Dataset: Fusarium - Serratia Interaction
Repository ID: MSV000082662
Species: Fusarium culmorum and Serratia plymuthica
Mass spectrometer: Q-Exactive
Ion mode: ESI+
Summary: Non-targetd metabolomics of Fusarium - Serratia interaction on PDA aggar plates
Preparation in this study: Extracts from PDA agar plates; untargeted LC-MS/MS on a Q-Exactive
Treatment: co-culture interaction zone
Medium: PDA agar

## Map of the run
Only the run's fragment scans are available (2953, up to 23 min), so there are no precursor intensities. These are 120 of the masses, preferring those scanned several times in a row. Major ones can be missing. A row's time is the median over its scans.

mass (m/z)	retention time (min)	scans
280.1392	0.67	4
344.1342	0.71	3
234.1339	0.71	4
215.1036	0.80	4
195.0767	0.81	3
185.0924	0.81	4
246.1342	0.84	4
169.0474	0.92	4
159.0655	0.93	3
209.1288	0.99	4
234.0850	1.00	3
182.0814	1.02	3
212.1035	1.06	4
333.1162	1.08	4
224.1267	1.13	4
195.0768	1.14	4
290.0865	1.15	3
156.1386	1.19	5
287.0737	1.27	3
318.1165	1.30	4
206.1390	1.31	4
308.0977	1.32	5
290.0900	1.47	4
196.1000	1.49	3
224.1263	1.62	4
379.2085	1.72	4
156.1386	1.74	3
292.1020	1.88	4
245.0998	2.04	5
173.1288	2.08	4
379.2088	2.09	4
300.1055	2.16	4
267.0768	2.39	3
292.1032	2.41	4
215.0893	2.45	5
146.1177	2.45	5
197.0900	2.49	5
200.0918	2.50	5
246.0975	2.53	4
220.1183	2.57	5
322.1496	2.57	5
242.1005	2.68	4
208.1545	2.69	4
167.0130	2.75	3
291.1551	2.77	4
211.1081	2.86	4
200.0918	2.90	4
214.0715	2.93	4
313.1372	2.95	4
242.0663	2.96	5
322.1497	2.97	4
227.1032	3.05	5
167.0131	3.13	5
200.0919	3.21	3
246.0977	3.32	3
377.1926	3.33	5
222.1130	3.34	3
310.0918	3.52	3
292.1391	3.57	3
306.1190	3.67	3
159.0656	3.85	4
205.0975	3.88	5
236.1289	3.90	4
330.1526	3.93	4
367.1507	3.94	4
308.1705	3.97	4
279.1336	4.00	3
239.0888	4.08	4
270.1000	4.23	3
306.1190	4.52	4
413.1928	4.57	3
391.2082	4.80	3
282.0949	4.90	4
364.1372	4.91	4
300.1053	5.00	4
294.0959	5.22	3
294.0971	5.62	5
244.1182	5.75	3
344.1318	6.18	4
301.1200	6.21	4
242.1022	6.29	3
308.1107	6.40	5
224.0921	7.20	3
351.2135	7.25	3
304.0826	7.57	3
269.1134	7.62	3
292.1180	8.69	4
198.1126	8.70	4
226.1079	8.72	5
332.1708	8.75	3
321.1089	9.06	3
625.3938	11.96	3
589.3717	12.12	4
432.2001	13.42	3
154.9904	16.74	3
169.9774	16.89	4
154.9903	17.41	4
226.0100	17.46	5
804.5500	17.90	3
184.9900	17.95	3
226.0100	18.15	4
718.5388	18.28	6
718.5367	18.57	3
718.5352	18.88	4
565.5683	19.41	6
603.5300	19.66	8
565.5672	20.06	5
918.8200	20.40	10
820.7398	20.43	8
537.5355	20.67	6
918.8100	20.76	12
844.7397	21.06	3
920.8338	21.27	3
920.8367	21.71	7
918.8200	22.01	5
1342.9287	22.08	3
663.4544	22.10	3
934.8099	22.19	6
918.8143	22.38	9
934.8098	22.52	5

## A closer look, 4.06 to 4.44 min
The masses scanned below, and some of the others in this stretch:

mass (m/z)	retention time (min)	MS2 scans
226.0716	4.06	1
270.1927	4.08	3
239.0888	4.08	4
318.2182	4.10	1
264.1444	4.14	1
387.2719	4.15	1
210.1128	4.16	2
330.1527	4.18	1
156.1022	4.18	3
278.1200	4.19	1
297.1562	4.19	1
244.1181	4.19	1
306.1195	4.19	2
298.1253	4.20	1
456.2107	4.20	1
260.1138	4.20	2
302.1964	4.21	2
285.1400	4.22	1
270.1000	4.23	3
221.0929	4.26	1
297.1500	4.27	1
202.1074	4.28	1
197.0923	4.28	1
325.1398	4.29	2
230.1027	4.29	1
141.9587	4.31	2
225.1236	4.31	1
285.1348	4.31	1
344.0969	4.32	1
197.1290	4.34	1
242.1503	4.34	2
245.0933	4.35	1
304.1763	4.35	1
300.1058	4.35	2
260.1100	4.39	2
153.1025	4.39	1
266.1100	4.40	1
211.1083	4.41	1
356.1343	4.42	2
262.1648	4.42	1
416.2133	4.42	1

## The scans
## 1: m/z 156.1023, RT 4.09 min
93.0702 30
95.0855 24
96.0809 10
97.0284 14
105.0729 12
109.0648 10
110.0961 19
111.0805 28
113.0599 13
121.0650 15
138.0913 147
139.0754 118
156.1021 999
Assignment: Composition C8H14NO2+; not identified further.
Peak assignments: m/z 156.1021 C8H14NO2+ precursor; m/z 139.0754 C8H11O2+ (NH3 lost); m/z 138.0913 C8H12NO+ (H2O lost); m/z 121.0650 C8H9O+ (H2O + NH3 lost); m/z 113.0599 C6H9O2+ (C2H5N lost); m/z 111.0805 C7H11O+ (CH3NO lost); m/z 110.0961 C7H12N+ (CH2O2 lost); m/z 109.0648 C7H9O+ (CH5NO lost); m/z 97.0284 C5H5O2+ (C3H9N lost); m/z 96.0809 C6H10N+ (C2H4O2 lost); m/z 95.0855 C7H11+ (CH3NO2 lost); m/z 93.0702 C7H9+ (CH5NO2 lost)

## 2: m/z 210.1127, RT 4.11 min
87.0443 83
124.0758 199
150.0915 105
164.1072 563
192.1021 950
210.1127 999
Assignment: Composition C11H16NO3+; not identified further.
Peak assignments: m/z 210.1127 C11H16NO3+ precursor; m/z 192.1021 C11H14NO2+ (H2O lost); m/z 164.1072 C10H14NO+ (CH2O2 lost); m/z 150.0915 C9H12NO+ (C2H4O2 lost); m/z 124.0758 C7H10NO+ (C4H6O2 lost); m/z 87.0443 C4H7O2+ (C7H9NO lost)

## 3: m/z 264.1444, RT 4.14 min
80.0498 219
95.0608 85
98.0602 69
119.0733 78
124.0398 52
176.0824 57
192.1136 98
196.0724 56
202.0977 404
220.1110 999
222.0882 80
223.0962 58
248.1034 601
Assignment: Small ions: 95.0608 C5H7N2+. Formula: undetermined. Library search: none.

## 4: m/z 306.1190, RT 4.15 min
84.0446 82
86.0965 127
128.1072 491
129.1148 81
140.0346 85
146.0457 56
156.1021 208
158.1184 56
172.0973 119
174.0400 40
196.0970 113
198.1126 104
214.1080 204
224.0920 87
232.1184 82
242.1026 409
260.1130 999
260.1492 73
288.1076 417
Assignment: Composition C12H20NO8+; not identified further. Class: Carboxylic acids and derivatives.
Peak assignments: m/z 288.1076 C12H18NO7+ (H2O lost); m/z 260.1130 C11H18NO6+ (CH2O2 lost); m/z 242.1026 C11H16NO5+ (CH2O2 + H2O lost); m/z 232.1184 C10H18NO5+ (C2H2O3 lost); m/z 224.0920 C11H14NO4+; m/z 214.1080 C10H16NO4+ (C2H4O4 lost); m/z 198.1126 C10H16NO3+ (C2H4O5 lost); m/z 196.0970 C10H14NO3+ (C2H6O5 lost); m/z 174.0400 C6H8NO5+ (C6H12O3 lost); m/z 172.0973 C8H14NO3+ (C4H6O5 lost); m/z 158.1184 C8H16NO2+ (C4H4O6 lost); m/z 156.1021 C8H14NO2+ (C4H6O6 lost); m/z 146.0457 C5H8NO4+ (C7H12O4 lost); m/z 140.0346 C6H6NO3+ (C6H14O5 lost); m/z 128.1072 C7H14NO+ (C5H6O7 lost); m/z 86.0965 C5H12N+; m/z 84.0446 C4H6NO+

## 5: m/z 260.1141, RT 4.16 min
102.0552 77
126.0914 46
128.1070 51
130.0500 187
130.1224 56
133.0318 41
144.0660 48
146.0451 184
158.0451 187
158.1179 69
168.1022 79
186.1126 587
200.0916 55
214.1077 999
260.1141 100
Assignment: Composition C11H18NO6+; not identified further. Class: Carboxylic acids and derivatives.
Peak assignments: m/z 260.1141 C11H18NO6+ precursor; m/z 214.1077 C10H16NO4+ (CH2O2 lost); m/z 200.0916 C9H14NO4+ (C2H4O2 lost); m/z 186.1126 C9H16NO3+ (C2H2O3 lost); m/z 168.1022 C9H14NO2+ (C2H4O4 lost); m/z 158.1179 C8H16NO2+ (C3H2O4 lost); m/z 158.0451 C6H8NO4+ (C5H10O2 lost); m/z 146.0451 C5H8NO4+ (C6H10O2 lost); m/z 144.0660 C6H10NO3+ (C5H8O3 lost); m/z 130.1224 C7H16NO+ (C4H2O5 lost); m/z 130.0500 C5H8NO3+ (C6H10O3 lost); m/z 128.1070 C7H14NO+ (C4H4O5 lost); m/z 126.0914 C7H12NO+ (C4H6O5 lost); m/z 102.0552 C4H8NO2+ (C7H10O4 lost)

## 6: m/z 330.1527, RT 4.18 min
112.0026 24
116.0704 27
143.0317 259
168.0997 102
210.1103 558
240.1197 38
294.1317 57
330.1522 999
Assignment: Ion C13H25NNaO7+, likely [M+Na]+ of C13H25NO7; structure open.
Peak assignments: m/z 330.1522 C13H25NNaO7+ precursor; m/z 240.1197 C10H19NNaO4+ (C3H6O3 lost); m/z 210.1103 C9H17NNaO3+ (C4H8O4 lost); m/z 168.0997 C7H15NNaO2+ (C6H10O5 lost); m/z 143.0317 C4H8NaO4+ (C9H17NO3 lost); m/z 116.0704 C5H10NO2+; m/z 112.0026 C4H2NO3+

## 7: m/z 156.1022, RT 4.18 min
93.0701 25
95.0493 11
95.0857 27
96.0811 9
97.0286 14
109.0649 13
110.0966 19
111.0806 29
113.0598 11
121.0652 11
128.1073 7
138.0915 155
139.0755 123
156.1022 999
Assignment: Composition C8H14NO2+; not identified further.
Peak assignments: m/z 156.1022 C8H14NO2+ precursor; m/z 139.0755 C8H11O2+ (NH3 lost); m/z 138.0915 C8H12NO+ (H2O lost); m/z 128.1073 C7H14NO+ (CO lost); m/z 121.0652 C8H9O+ (H2O + NH3 lost); m/z 113.0598 C6H9O2+ (C2H5N lost); m/z 111.0806 C7H11O+ (CH3NO lost); m/z 110.0966 C7H12N+ (CH2O2 lost); m/z 109.0649 C7H9O+ (CH5NO lost); m/z 97.0286 C5H5O2+ (C3H9N lost); m/z 96.0811 C6H10N+ (C2H4O2 lost); m/z 95.0857 C7H11+ (CH3NO2 lost); m/z 95.0493 C6H7O+ (C2H7NO lost); m/z 93.0701 C7H9+ (CH5NO2 lost)

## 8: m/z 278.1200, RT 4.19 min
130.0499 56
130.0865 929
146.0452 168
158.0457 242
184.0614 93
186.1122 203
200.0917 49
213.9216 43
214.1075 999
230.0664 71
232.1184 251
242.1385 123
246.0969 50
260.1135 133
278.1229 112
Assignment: Formula: undetermined. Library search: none.

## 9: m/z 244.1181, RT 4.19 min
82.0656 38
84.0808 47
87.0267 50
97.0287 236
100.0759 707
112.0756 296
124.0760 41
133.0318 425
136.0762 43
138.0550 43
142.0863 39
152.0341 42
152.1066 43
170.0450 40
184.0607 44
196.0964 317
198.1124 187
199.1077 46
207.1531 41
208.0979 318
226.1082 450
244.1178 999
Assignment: Composition C11H18NO5+; not identified further.
Peak assignments: m/z 244.1178 C11H18NO5+ precursor; m/z 226.1082 C11H16NO4+ (H2O lost); m/z 208.0979 C11H14NO3+ (2 H2O lost); m/z 198.1124 C10H16NO3+ (CH2O2 lost); m/z 196.0964 C10H14NO3+ (CH4O2 lost); m/z 184.0607 C8H10NO4+ (C3H8O lost); m/z 170.0450 C7H8NO4+ (C4H10O lost); m/z 152.1066 C9H14NO+ (C2H4O4 lost); m/z 142.0863 C7H12NO2+ (C4H6O3 lost); m/z 138.0550 C7H8NO2+ (C4H10O3 lost); m/z 136.0762 C8H10NO+ (C3H8O4 lost); m/z 124.0760 C7H10NO+ (C4H8O4 lost); m/z 112.0756 C6H10NO+ (C5H8O4 lost); m/z 100.0759 C5H10NO+ (C6H8O4 lost); m/z 97.0287 C5H5O2+ (C6H13NO3 lost); m/z 84.0808 C5H10N+ (C6H8O5 lost); m/z 82.0656 C5H8N+ (C6H10O5 lost)
Candidates for C11H19NO6 [M+H-H2O]+, with the chance of each: O=C1CCCCN1CC1(O)OC(CO)C(O)C1O (in silico) (0.09); O=C1CCCCN1CC1(O)OCC(O)C(O)C1O (in silico) (0.04); none of these (0.87)

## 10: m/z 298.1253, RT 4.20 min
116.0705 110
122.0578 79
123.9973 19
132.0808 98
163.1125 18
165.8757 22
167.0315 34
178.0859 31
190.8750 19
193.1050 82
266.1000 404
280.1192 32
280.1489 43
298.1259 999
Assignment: Ion formula probably C12H21NNaO6+.
Peak assignments: m/z 298.1259 C12H21NNaO6+ precursor; m/z 266.1000 C11H17NNaO5+ (CH4O lost); m/z 178.0859 C10H12NO2+; m/z 167.0315 C6H8NaO4+ (C6H13NO2 lost); m/z 163.1125 C11H15O+; m/z 132.0808 C9H10N+; m/z 122.0578 C5H9NNaO+ (C7H12O5 lost); m/z 116.0705 C5H10NO2+ (C7H11NaO4 lost)

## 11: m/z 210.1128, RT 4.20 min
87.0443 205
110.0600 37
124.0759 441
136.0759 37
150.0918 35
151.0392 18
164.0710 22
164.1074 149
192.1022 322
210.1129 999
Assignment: Composition C11H16NO3+; not identified further.
Peak assignments: m/z 210.1129 C11H16NO3+ precursor; m/z 192.1022 C11H14NO2+ (H2O lost); m/z 164.1074 C10H14NO+ (CH2O2 lost); m/z 164.0710 C9H10NO2+ (C2H6O lost); m/z 151.0392 C8H7O3+ (C3H9N lost); m/z 150.0918 C9H12NO+ (C2H4O2 lost); m/z 136.0759 C8H10NO+ (C3H6O2 lost); m/z 124.0759 C7H10NO+ (C4H6O2 lost); m/z 110.0600 C6H8NO+ (C5H8O2 lost); m/z 87.0443 C4H7O2+ (C7H9NO lost)

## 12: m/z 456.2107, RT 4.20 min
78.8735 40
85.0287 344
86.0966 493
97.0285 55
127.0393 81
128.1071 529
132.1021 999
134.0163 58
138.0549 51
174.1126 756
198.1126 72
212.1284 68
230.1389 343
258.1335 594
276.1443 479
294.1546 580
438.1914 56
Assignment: Ion C18H34NO12+, likely [M+H]+ of C18H33NO12; structure open.
Peak assignments: m/z 294.1546 C12H24NO7+ (C6H10O5 lost); m/z 276.1443 C12H22NO6+ (C6H12O6 lost); m/z 258.1335 C12H20NO5+ (C6H14O7 lost); m/z 230.1389 C11H20NO4+; m/z 212.1284 C11H18NO3+; m/z 198.1126 C10H16NO3+; m/z 174.1126 C8H16NO3+; m/z 138.0549 C7H8NO2+; m/z 132.1021 C6H14NO2+; m/z 128.1071 C7H14NO+; m/z 127.0393 C6H7O3+; m/z 97.0285 C5H5O2+; m/z 86.0966 C5H12N+; m/z 85.0287 C4H5O2+
Candidates for C18H33NO12 [M+H]+, with the chance of each: CC(C)CC(NC1OC(CO)C(OC2OC(CO)C(O)C(O)C2O)C(O)C1O)C(=O)O (0.17); none of these (0.83)

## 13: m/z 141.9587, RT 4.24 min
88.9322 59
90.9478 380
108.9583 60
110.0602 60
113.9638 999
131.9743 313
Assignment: Reads as inorganic or metal-containing ion.

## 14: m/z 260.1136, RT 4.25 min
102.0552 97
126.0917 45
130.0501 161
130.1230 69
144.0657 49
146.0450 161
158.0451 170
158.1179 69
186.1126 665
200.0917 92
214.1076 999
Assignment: Composition C11H18NO6+; not identified further. Class: Carboxylic acids and derivatives.
Peak assignments: m/z 214.1076 C10H16NO4+ (CH2O2 lost); m/z 200.0917 C9H14NO4+ (C2H4O2 lost); m/z 186.1126 C9H16NO3+ (C2H2O3 lost); m/z 158.1179 C8H16NO2+ (C3H2O4 lost); m/z 158.0451 C6H8NO4+ (C5H10O2 lost); m/z 146.0450 C5H8NO4+ (C6H10O2 lost); m/z 144.0657 C6H10NO3+ (C5H8O3 lost); m/z 130.1230 C7H16NO+ (C4H2O5 lost); m/z 130.0501 C5H8NO3+ (C6H10O3 lost); m/z 126.0917 C7H12NO+ (C4H6O5 lost); m/z 102.0552 C4H8NO2+ (C7H10O4 lost)

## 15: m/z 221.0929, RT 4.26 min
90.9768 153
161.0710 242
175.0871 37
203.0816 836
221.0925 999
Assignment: Ion C11H13N2O3+, likely [M+H]+ of C11H12N2O3; structure open.
Peak assignments: m/z 221.0925 C11H13N2O3+ precursor; m/z 203.0816 C11H11N2O2+ (H2O lost); m/z 175.0871 C10H11N2O+ (CH2O2 lost); m/z 161.0710 C9H9N2O+ (C2H4O2 lost)
Candidates for C11H12N2O3 [M+H]+, with the chance of each: 3-(6-methoxy-1H-benzimidazol-2-yl)propanoic acid, COc1ccc2nc(CCC(=O)O)[nH]c2c1 (0.10); none of these (0.90)

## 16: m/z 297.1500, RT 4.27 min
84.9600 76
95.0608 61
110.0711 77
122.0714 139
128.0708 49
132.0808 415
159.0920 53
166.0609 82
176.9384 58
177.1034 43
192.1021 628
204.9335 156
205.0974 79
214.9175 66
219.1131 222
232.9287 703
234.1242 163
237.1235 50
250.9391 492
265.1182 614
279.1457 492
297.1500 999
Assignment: Small ions: 110.0711 C5H8N3+, 95.0608 C5H7N2+. Formula: undetermined. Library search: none.

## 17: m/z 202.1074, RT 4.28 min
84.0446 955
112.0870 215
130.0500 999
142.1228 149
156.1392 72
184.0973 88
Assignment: Ion C9H16NO4+, likely [M+H]+ of C9H15NO4; structure open. Class: Carboxylic acids and derivatives.
Peak assignments: m/z 184.0973 C9H14NO3+ (H2O lost); m/z 130.0500 C5H8NO3+ (C4H8O lost); m/z 84.0446 C4H6NO+ (C5H10O3 lost)

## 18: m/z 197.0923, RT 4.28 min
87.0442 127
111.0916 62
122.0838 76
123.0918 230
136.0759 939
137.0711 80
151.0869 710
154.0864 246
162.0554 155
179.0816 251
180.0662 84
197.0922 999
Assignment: Composition C9H13N2O3+; not identified further.
Peak assignments: m/z 197.0922 C9H13N2O3+ precursor; m/z 180.0662 C9H10NO3+ (NH3 lost); m/z 179.0816 C9H11N2O2+ (H2O lost); m/z 162.0554 C9H8NO2+ (H2O + NH3 lost); m/z 154.0864 C8H12NO2+ (HNCO lost); m/z 151.0869 C8H11N2O+ (CH2O2 lost); m/z 137.0711 C7H9N2O+ (C2H4O2 lost); m/z 136.0759 C8H10NO+ (CH3NO2 lost); m/z 123.0918 C7H11N2+ (C2H2O3 lost); m/z 111.0916 C6H11N2+ (C3H2O3 lost); m/z 87.0442 C4H7O2+ (C5H6N2O lost)

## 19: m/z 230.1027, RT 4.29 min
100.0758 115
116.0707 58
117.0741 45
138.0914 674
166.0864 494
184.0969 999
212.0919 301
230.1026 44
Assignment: Ion C10H16NO5+, likely [M+H]+ of C10H15NO5; structure open. Class: Carboxylic acids and derivatives.
Peak assignments: m/z 230.1026 C10H16NO5+ precursor; m/z 212.0919 C10H14NO4+ (H2O lost); m/z 184.0969 C9H14NO3+ (CH2O2 lost); m/z 166.0864 C9H12NO2+ (CH2O2 + H2O lost); m/z 138.0914 C8H12NO+ (C2H4O4 lost); m/z 116.0707 C5H10NO2+ (C5H6O3 lost); m/z 100.0758 C5H10NO+ (C5H6O4 lost)
Candidates for C10H15NO5 [M+H]+, with the chance of each: 2-(2-oxopiperidin-1-yl)pentanedioic acid, O=C(O)CCC(C(=O)O)N1CCCCC1=O (0.44); CC(C)C(C(=O)O)N1C(=O)CCC1C(=O)O (in silico) (0.08); none of these (0.48)

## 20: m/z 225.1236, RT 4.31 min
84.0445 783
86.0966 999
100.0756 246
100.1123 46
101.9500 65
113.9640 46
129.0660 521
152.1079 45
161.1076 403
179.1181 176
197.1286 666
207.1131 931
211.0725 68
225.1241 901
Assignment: Ion formula probably C11H17N2O3+.
Peak assignments: m/z 225.1241 C11H17N2O3+ precursor; m/z 207.1131 C11H15N2O2+ (H2O lost); m/z 197.1286 C10H17N2O2+ (CO lost); m/z 179.1181 C10H15N2O+ (CH2O2 lost); m/z 161.1076 C10H13N2+ (CH2O2 + H2O lost); m/z 152.1079 C9H14NO+ (C2H3NO2 lost); m/z 129.0660 C5H9N2O2+ (C6H8O lost); m/z 100.1123 C6H14N+ (C5H3NO3 lost); m/z 100.0756 C5H10NO+ (C6H7NO2 lost); m/z 86.0966 C5H12N+ (C6H5NO3 lost); m/z 84.0445 C4H6NO+ (C7H11NO2 lost)

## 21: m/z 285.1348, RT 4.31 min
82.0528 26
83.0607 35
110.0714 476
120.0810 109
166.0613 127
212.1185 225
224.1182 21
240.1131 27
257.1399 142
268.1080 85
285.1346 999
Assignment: [M+H]+ of C15H16N4O2; probably CYCLO(-HIS-PHE), O=C1NC(Cc2cnc[nH]2)C(=O)NC1Cc1ccccc1 or a near isomer. Class: Carboxylic acids and derivatives.
Peak assignments: m/z 285.1346 C15H17N4O2+ precursor; m/z 268.1080 C15H14N3O2+ (NH3 lost); m/z 257.1399 C14H17N4O+ (CO lost); m/z 240.1131 C14H14N3O+ (CH3NO lost); m/z 224.1182 C14H14N3+ (CH3NO2 lost); m/z 212.1185 C13H14N3+ (C2H3NO2 lost); m/z 166.0613 C7H8N3O2+ (C8H9N lost); m/z 120.0810 C8H10N+ (C7H7N3O2 lost); m/z 110.0714 C5H8N3+ (C10H9NO2 lost); m/z 83.0607 C4H7N2+

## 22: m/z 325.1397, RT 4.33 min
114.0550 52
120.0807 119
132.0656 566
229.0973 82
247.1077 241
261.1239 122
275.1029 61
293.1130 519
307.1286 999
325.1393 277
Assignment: Ion C15H21N2O6+, likely [M+H]+ of C15H20N2O6; structure open. Class: Carboxylic acids and derivatives.
Peak assignments: m/z 325.1393 C15H21N2O6+ precursor; m/z 307.1286 C15H19N2O5+ (H2O lost); m/z 293.1130 C14H17N2O5+ (CH4O lost); m/z 275.1029 C14H15N2O4+; m/z 261.1239 C14H17N2O3+ (CH2O2 + H2O lost); m/z 247.1077 C13H15N2O3+ (C2H6O3 lost); m/z 229.0973 C13H13N2O2+; m/z 132.0656 C5H10NO3+ (C10H11NO3 lost); m/z 120.0807 C8H10N+; m/z 114.0550 C5H8NO2+
Candidates for C15H20N2O6 [M+H]+, with the chance of each: COC(=O)CC(O)C(N)C(=O)NC(Cc1ccccc1)C(=O)O (in silico) (0.18); COC(=O)C(O)CC(N)C(=O)NC(Cc1ccccc1)C(=O)O (in silico) (0.05); none of these (0.77)

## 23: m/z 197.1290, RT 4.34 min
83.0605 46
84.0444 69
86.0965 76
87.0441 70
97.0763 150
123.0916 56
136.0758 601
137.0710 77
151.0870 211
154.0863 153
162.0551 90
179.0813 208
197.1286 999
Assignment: Ion formula probably C10H17N2O2+.
Peak assignments: m/z 197.1286 C10H17N2O2+ precursor; m/z 154.0863 C8H12NO2+ (C2H5N lost); m/z 151.0870 C8H11N2O+ (C2H6O lost); m/z 137.0710 C7H9N2O+ (C3H8O lost); m/z 136.0758 C8H10NO+ (C2H7NO lost); m/z 123.0916 C7H11N2+ (C3H6O2 lost); m/z 97.0763 C5H9N2+ (C5H8O2 lost); m/z 87.0441 C4H7O2+ (C6H10N2 lost); m/z 86.0965 C5H12N+ (C5H5NO2 lost); m/z 84.0444 C4H6NO+ (C6H11NO lost); m/z 83.0605 C4H7N2+ (C6H10O2 lost)
Candidates, with the chance of each: 4-amino-5-(cyclopentylamino)-5-oxopentanoic acid, NC(CCC(=O)O)C(=O)NC1CCCC1 as [M+H-H2O]+ (0.07); Fasoracetam, O=C1CCC(C(=O)N2CCCCC2)N1 as [M+H]+ (0.05); none of these (0.88)

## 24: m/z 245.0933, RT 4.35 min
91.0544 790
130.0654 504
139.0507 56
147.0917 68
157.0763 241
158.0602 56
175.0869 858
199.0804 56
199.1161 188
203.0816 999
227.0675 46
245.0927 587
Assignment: Ion C13H13N2O3+, likely [M+H]+ of C13H12N2O3; structure open.
Peak assignments: m/z 245.0927 C13H13N2O3+ precursor; m/z 203.0816 C11H11N2O2+ (C2H2O lost); m/z 175.0869 C10H11N2O+ (C3H2O2 lost); m/z 158.0602 C10H8NO+ (C3H5NO2 lost); m/z 157.0763 C10H9N2+ (C3H4O3 lost); m/z 147.0917 C9H11N2+ (C4H2O3 lost); m/z 139.0507 C6H7N2O2+ (C7H6O lost); m/z 130.0654 C9H8N+ (C4H5NO3 lost); m/z 91.0544 C7H7+ (C6H6N2O3 lost)
Candidates for C13H12N2O3 [M+H]+, with the chance of each: 1-acetyl-3-benzylidenepiperazine-2,5-dione, CC(=O)N1CC(=O)NC(=Cc2ccccc2)C1=O (0.48); none of these (0.52)

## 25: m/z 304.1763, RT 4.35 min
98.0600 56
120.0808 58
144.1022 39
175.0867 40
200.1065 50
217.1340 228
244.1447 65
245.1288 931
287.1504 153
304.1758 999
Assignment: [M+H]+ of C15H21N5O2; probably N=C(N)NCCCC1NC(=O)C(Cc2ccccc2)NC1=O or a near isomer. Class: Carboxylic acids and derivatives.
Peak assignments: m/z 304.1758 C15H22N5O2+ precursor; m/z 287.1504 C15H19N4O2+ (NH3 lost); m/z 245.1288 C14H17N2O2+ (CH5N3 lost); m/z 244.1447 C14H18N3O+ (CH4N2O lost); m/z 217.1340 C13H17N2O+ (C2H5N3O lost); m/z 200.1065 C13H14NO+ (C2H8N4O lost); m/z 175.0867 C10H11N2O+ (C5H11N3O lost); m/z 144.1022 C7H14NO2+ (C8H8N4 lost); m/z 120.0808 C8H10N+ (C7H12N4O2 lost); m/z 98.0600 C5H8NO+

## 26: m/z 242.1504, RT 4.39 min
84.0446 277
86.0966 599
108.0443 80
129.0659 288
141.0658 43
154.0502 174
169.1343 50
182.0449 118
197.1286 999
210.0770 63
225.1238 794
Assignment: Tentatively CC(C)CC1NC(=O)C(CCC(N)=O)NC1=O or a related isomer (C11H19N3O3, [M+H]+). Class: Carboxylic acids and derivatives.
Peak assignments: m/z 225.1238 C11H17N2O3+ (NH3 lost); m/z 197.1286 C10H17N2O2+ (CH3NO lost); m/z 169.1343 C9H17N2O+ (C2H3NO2 lost); m/z 154.0502 C7H8NO3+ (C4H12N2 lost); m/z 141.0658 C6H9N2O2+ (C5H11NO lost); m/z 129.0659 C5H9N2O2+ (C6H11NO lost); m/z 108.0443 C6H6NO+ (C5H14N2O2 lost); m/z 86.0966 C5H12N+ (C6H8N2O3 lost); m/z 84.0446 C4H6NO+ (C7H14N2O2 lost)

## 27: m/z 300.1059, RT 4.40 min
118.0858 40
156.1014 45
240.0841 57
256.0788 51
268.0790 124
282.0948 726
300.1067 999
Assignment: Ion formula probably C11H19NNaO7+. This ion alone may not settle the call.
Peak assignments: m/z 300.1067 C11H19NNaO7+ precursor; m/z 282.0948 C11H17NNaO6+ (H2O lost); m/z 268.0790 C10H15NNaO6+ (CH4O lost); m/z 256.0788 C9H15NNaO6+ (C2H4O lost); m/z 240.0841 C9H15NNaO5+ (C2H4O2 lost); m/z 156.1014 C8H14NO2+ (C3H5NaO5 lost); m/z 118.0858 C5H12NO2+ (C6H7NaO5 lost)

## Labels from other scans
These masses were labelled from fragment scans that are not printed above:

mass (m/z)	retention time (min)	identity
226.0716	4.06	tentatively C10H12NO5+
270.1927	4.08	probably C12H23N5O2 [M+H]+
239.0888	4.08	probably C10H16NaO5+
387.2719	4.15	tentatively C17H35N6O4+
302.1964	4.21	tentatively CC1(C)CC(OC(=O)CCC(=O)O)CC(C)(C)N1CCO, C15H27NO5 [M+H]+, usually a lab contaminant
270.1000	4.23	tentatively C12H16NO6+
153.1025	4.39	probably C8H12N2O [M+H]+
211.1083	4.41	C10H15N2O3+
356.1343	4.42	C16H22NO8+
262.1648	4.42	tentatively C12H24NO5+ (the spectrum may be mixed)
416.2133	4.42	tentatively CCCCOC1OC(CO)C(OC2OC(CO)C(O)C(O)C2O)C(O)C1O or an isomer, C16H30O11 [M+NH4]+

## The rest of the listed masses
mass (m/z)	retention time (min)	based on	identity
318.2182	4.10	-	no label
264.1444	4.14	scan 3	no label
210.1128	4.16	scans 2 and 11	C11H16NO3+
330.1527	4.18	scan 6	probably C13H25NO7 [M+Na]+
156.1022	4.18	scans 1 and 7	C8H14NO2+
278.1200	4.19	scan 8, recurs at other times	no label (perhaps background, or a peak's tail)
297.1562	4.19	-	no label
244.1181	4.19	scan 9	C11H18NO5+
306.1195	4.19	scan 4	C12H20NO8+
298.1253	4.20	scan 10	tentatively C12H21NNaO6+
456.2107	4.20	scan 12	probably C18H33NO12 [M+H]+
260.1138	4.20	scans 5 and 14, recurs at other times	C11H18NO6+ (perhaps background, or a peak's tail)
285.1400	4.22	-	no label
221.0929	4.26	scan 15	probably C11H12N2O3 [M+H]+
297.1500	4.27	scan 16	no label
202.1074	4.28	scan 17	probably C9H15NO4 [M+H]+
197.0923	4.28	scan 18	C9H13N2O3+
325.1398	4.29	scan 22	probably C15H20N2O6 [M+H]+
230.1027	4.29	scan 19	probably C10H15NO5 [M+H]+
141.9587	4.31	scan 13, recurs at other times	probably an inorganic or metal-containing ion (perhaps background, or a peak's tail)
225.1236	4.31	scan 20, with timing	probably [M+H-NH3]+ of the molecule that gives 242.1503 (tentatively CC(C)CC1NC(=O)C(CCC(N)=O)NC1=O or an isomer)
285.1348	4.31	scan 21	likely CYCLO(-HIS-PHE) or an isomer, C15H16N4O2 [M+H]+
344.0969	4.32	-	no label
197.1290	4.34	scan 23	tentatively C10H17N2O2+
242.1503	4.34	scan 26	tentatively CC(C)CC1NC(=O)C(CCC(N)=O)NC1=O or an isomer, C11H19N3O3 [M+H]+
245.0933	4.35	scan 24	probably C13H12N2O3 [M+H]+
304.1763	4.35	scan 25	likely N=C(N)NCCCC1NC(=O)C(Cc2ccccc2)NC1=O or an isomer, C15H21N5O2 [M+H]+
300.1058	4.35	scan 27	tentatively C11H19NNaO7+
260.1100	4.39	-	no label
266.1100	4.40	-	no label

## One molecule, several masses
- At 4.34 min, 2 masses probably come from one molecule, tentatively CC(C)CC1NC(=O)C(CCC(N)=O)NC1=O or an isomer (C11H19N3O3): 242.1503 [M+H]+ and 225.1236 [M+H-NH3]+.